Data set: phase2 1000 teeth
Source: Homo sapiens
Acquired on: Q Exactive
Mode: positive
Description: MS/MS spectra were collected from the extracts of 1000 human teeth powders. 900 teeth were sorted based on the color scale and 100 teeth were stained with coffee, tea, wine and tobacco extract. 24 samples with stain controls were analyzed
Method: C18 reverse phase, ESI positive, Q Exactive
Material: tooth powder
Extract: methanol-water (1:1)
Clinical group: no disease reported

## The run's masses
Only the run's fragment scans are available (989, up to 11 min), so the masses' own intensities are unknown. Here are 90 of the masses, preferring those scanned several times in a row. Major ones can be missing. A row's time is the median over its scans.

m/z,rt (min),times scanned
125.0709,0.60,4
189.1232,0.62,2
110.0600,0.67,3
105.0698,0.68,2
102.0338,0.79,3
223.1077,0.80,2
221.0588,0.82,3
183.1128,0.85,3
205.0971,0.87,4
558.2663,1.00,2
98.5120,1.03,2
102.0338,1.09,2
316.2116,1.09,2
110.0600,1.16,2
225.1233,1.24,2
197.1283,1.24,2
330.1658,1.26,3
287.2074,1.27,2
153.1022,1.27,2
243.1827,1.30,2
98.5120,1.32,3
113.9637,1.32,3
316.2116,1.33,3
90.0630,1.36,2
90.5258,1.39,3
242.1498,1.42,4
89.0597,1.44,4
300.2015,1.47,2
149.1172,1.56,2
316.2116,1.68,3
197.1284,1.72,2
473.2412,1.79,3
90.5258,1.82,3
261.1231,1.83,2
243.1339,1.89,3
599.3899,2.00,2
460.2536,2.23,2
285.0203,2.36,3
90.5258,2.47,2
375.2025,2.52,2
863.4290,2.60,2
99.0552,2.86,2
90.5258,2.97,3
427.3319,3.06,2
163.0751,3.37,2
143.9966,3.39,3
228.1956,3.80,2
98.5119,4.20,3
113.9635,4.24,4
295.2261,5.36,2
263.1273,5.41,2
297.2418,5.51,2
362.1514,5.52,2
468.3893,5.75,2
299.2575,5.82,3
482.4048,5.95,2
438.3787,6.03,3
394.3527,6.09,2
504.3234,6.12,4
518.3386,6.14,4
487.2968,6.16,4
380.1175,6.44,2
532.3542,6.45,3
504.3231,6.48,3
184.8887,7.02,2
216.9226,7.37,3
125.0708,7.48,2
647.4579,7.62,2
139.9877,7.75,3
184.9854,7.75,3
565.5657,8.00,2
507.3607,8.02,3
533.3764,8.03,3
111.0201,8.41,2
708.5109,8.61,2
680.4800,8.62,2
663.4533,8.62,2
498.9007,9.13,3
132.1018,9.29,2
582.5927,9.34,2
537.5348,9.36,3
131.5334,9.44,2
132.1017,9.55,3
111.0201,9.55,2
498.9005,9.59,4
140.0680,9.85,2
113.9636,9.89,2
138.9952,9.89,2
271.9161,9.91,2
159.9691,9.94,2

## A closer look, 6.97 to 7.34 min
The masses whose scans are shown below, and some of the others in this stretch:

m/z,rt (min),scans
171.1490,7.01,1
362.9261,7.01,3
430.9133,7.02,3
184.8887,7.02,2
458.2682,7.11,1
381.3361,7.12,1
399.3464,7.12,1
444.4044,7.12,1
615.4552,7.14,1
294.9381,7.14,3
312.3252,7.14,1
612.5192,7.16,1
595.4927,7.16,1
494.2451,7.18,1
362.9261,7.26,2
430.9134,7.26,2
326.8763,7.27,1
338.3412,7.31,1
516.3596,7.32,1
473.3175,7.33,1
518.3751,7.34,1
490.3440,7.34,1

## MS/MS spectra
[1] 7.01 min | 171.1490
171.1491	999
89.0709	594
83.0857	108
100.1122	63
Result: Ion C9H19N2O+, likely [M+H]+ of C9H18N2O; structure open. (p = 0.97).
Assigned peaks: 171.1491: C9H19N2O+ (precursor) | 100.1122: C6H14N+ (loss of C3H5NO) | 89.0709: C3H9N2O+ (loss of C6H10) | 83.0857: C6H11+ (loss of C3H8N2O)
Ranked candidates for C9H18N2O [M+H]+: 0.24 1-Cyclohexyl-3-ethylurea, CCNC(=O)NC1CCCCC1 | 0.07 2-amino-N-cyclohexylpropanamide, CC(N)C(=O)NC1CCCCC1 | 0.69 other

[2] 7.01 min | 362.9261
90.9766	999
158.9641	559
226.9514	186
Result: Reads as salt cluster ion. (p = 0.80)

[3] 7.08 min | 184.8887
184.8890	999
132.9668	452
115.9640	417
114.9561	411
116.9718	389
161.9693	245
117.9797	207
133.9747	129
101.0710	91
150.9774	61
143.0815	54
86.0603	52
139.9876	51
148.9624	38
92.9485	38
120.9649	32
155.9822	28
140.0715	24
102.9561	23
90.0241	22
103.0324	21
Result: Reads as inorganic or metal-containing ion. (p = 0.80)

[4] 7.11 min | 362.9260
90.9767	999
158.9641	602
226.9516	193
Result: Reads as salt cluster ion. (p = 0.80)

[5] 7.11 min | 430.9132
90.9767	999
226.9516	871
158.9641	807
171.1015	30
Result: Reads as salt cluster ion. (p = 0.84)

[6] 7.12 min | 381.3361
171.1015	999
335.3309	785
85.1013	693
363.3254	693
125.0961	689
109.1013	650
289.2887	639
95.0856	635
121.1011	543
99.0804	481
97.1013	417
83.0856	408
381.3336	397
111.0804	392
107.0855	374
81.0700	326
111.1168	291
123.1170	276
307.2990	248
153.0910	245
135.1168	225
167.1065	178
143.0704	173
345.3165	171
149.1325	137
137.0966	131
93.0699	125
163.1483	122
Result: Composition C24H45O3+; not identified further. (p = 0.98).
Assigned peaks: 381.3336: C24H45O3+ (precursor) | 363.3254: C24H43O2+ (loss of H2O) | 345.3165: C24H41O+ (loss of 2 H2O) | 335.3309: C23H43O+ (loss of CH2O2) | 307.2990: C21H39O+ (loss of C3H6O2) | 289.2887: C21H37+ (loss of C3H8O3) | 171.1015: C9H15O3+ | 167.1065: C10H15O2+ | 163.1483: C12H19+ | 153.0910: C9H13O2+ | 149.1325: C11H17+ | 143.0704: C7H11O3+ | 137.0966: C9H13O+ | 135.1168: C10H15+ | 125.0961: C8H13O+ | 123.1170: C9H15+ | 121.1011: C9H13+ | 111.1168: C8H15+ | 111.0804: C7H11O+ | 109.1013: C8H13+ | 107.0855: C8H11+ | 99.0804: C6H11O+ | 97.1013: C7H13+ | 95.0856: C7H11+ | 93.0699: C7H9+ | 85.1013: C6H13+ | 83.0856: C6H11+ | 81.0700: C6H9+

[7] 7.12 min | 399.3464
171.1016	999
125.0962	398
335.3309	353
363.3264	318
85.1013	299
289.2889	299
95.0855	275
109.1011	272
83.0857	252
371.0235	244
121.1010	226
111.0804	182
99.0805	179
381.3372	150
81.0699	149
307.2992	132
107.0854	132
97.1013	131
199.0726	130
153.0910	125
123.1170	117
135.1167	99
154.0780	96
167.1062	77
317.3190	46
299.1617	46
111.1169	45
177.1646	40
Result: Ion C24H47O4+, likely [M+H]+ of C24H46O4; structure open. (p = 0.94).
Assigned peaks: 381.3372: C24H45O3+ (loss of H2O) | 363.3264: C24H43O2+ (loss of 2 H2O) | 335.3309: C23H43O+ (loss of CH2O2 + H2O) | 317.3190: C23H41+ | 307.2992: C21H39O+ (loss of C3H8O3) | 289.2889: C21H37+ | 171.1016: C9H15O3+ | 167.1062: C10H15O2+ | 153.0910: C9H13O2+ | 135.1167: C10H15+ | 125.0962: C8H13O+ | 123.1170: C9H15+ | 121.1010: C9H13+ | 111.1169: C8H15+ | 111.0804: C7H11O+ | 109.1011: C8H13+ | 107.0854: C8H11+ | 99.0805: C6H11O+ | 97.1013: C7H13+ | 95.0855: C7H11+ | 85.1013: C6H13+ | 83.0857: C6H11+ | 81.0699: C6H9+

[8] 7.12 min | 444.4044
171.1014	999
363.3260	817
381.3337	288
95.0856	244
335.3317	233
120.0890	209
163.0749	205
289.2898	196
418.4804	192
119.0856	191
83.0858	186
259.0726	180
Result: Ion formula probably C26H54NO4+. (p = 0.82).
Assigned peaks: 363.3260: C24H43O2+ | 335.3317: C23H43O+ | 171.1014: C9H15O3+ | 119.0856: C9H11+ | 95.0856: C7H11+ | 83.0858: C6H11+
Ranked candidates for C26H50O4 [M+NH4]+: 0.19 9-heptadecan-9-yloxy-9-oxononanoic acid, CCCCCCCCC(CCCCCCCC)OC(=O)CCCCCCCC(=O)O | 0.06 Diethyl docosanedioate, CCOC(=O)CCCCCCCCCCCCCCCCCCCCC(=O)OCC | 0.05 8-O-heptadecan-9-yl 1-O-methyl octanedioate, CCCCCCCCC(CCCCCCCC)OC(=O)CCCCCCC(=O)OC | 0.05 CCCCCCCCCCCCCCCC(=O)OC(CCCCCCCC)C(=O)O (in silico) | 0.65 other

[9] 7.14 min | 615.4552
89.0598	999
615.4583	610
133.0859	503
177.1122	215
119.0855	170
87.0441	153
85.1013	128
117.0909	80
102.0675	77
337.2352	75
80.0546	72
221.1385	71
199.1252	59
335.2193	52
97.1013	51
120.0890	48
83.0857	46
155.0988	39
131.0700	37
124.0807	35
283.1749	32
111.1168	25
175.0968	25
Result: Ion formula probably C36H64NaO6+. A better scan would help confirm this. (p = 0.72).
Assigned peaks: 615.4583: C36H64NaO6+ (precursor) | 337.2352: C18H34NaO4+ | 335.2193: C18H32NaO4+ | 119.0855: C9H11+ | 117.0909: C6H13O2+ | 97.1013: C7H13+ | 87.0441: C4H7O2+ | 85.1013: C6H13+ | 83.0857: C6H11+

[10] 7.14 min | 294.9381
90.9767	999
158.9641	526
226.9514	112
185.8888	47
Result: Reads as salt cluster ion. (p = 0.80)

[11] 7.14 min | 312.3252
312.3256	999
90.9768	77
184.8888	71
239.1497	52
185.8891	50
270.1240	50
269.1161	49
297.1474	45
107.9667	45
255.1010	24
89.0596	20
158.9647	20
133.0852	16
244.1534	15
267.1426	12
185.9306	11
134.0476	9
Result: Ion formula probably C20H42NO+. A better scan would help confirm this.

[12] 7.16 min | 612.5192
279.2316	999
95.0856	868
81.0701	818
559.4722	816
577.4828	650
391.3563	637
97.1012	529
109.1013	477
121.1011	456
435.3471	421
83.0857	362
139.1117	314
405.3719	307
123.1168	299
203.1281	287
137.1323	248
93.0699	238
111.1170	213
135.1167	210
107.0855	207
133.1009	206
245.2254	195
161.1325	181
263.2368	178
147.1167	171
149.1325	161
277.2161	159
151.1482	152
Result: Ion C36H70NO6+, likely [M+NH4]+ of C36H66O6; structure open. (p = 0.92).
Assigned peaks: 577.4828: C36H65O5+ (loss of H2O + NH3) | 559.4722: C36H63O4+ (loss of 2 H2O + NH3) | 405.3719: C27H49O2+ | 391.3563: C26H47O2+ | 279.2316: C18H31O2+ | 277.2161: C18H29O2+ | 263.2368: C18H31O+ | 245.2254: C18H29+ | 203.1281: C10H19O4+ | 161.1325: C12H17+ | 151.1482: C11H19+ | 149.1325: C11H17+ | 147.1167: C11H15+ | 139.1117: C9H15O+ | 137.1323: C10H17+ | 135.1167: C10H15+ | 133.1009: C10H13+ | 123.1168: C9H15+ | 121.1011: C9H13+ | 111.1170: C8H15+ | 109.1013: C8H13+ | 107.0855: C8H11+ | 97.1012: C7H13+ | 95.0856: C7H11+ | 93.0699: C7H9+ | 83.0857: C6H11+ | 81.0701: C6H9+

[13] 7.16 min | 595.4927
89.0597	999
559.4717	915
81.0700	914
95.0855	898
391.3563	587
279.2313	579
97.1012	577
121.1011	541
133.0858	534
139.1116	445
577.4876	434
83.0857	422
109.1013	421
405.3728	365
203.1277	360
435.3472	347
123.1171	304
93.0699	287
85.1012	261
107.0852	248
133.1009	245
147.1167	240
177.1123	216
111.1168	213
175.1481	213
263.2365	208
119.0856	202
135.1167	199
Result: Appears at about the same time as scan 12, and the two masses fit one molecule, C36H66O6, as [M+NH4]+ there and [M+H]+ here. So this ion is probably C36H67O6+.
Assigned peaks: 559.4717: C36H63O4+ (loss of 2 H2O) | 435.3472: C27H47O4+ | 405.3728: C27H49O2+ | 391.3563: C26H47O2+ | 279.2313: C18H31O2+ | 263.2365: C18H31O+ | 203.1277: C10H19O4+ | 175.1481: C13H19+ | 147.1167: C11H15+ | 139.1116: C9H15O+ | 135.1167: C10H15+ | 133.1009: C10H13+ | 123.1171: C9H15+ | 121.1011: C9H13+ | 119.0856: C9H11+ | 111.1168: C8H15+ | 109.1013: C8H13+ | 107.0852: C8H11+ | 97.1012: C7H13+ | 95.0855: C7H11+ | 93.0699: C7H9+ | 85.1012: C6H13+ | 83.0857: C6H11+ | 81.0700: C6H9+

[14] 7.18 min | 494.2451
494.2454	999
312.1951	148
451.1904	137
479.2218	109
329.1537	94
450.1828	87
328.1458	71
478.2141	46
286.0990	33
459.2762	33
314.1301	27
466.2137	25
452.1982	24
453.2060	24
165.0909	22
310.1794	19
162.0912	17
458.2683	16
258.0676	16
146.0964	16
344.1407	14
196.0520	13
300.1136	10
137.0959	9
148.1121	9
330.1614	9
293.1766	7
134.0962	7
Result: Tentative formulas, best first: C30H37ClNO3+, score 0.10. Losses from the precursor: C2H4 to 466.2137, HCl to 458.2683, C3H6 to 452.1982. By mass alone: 148.1121 C10H14N+, 146.0964 C10H12N+, 137.0959 C9H13O+.

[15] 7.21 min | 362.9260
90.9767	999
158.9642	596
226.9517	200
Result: Reads as salt cluster ion. (p = 0.80)

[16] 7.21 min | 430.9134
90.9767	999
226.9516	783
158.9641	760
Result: Reads as salt cluster ion. (p = 0.84)

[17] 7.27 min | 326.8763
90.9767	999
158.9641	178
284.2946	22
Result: Reads as salt cluster ion (C2H6O6Cl2Na4K+). (p = 0.97)

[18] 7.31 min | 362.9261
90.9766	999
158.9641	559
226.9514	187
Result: Reads as salt cluster ion. (p = 0.80)

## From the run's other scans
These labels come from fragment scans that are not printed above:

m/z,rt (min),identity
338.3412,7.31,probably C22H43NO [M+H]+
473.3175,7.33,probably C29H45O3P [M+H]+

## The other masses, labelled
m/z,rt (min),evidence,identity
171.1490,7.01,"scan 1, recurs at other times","probably C9H18N2O [M+H]+ (perhaps background, or a peak's tail)"
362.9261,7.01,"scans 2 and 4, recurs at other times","probably a salt cluster ion (perhaps background, or a peak's tail)"
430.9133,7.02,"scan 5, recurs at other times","probably a salt cluster ion (perhaps background, or a peak's tail)"
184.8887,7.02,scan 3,probably an inorganic or metal-containing ion
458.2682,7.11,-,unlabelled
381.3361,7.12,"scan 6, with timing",probably [M+H-H2O]+ of the molecule that gives 399.3464 (C24H46O4)
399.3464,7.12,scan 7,probably C24H46O4 [M+H]+
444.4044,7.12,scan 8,tentatively C26H54NO4+
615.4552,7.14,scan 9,tentatively C36H64NaO6+
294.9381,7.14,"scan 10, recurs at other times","probably a salt cluster ion (perhaps background, or a peak's tail)"
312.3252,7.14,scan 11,tentatively C20H42NO+
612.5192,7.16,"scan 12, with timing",probably [M+NH4]+ of the molecule that gives 595.4927 (C36H66O6)
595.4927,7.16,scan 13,probably C36H66O6 [M+H]+
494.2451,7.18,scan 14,unlabelled
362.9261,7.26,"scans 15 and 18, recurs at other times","probably a salt cluster ion (perhaps background, or a peak's tail)"
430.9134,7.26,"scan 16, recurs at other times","probably a salt cluster ion (perhaps background, or a peak's tail)"
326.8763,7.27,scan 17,probably a salt cluster ion
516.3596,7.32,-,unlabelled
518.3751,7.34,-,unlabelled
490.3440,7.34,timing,probably [M+NH4]+ of the molecule that gives 473.3175 (C29H45O3P)

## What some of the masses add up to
- At 7.12 min, 2 masses probably come from one molecule, C24H46O4: 399.3464 [M+H]+ and 381.3361 [M+H-H2O]+.
- At 7.16 min, 2 masses probably come from one molecule, C36H66O6: 595.4927 [M+H]+ and 612.5192 [M+NH4]+.
- At 7.33 min, 2 masses probably come from one molecule, C29H45O3P: 473.3175 [M+H]+ and 490.3440 [M+NH4]+.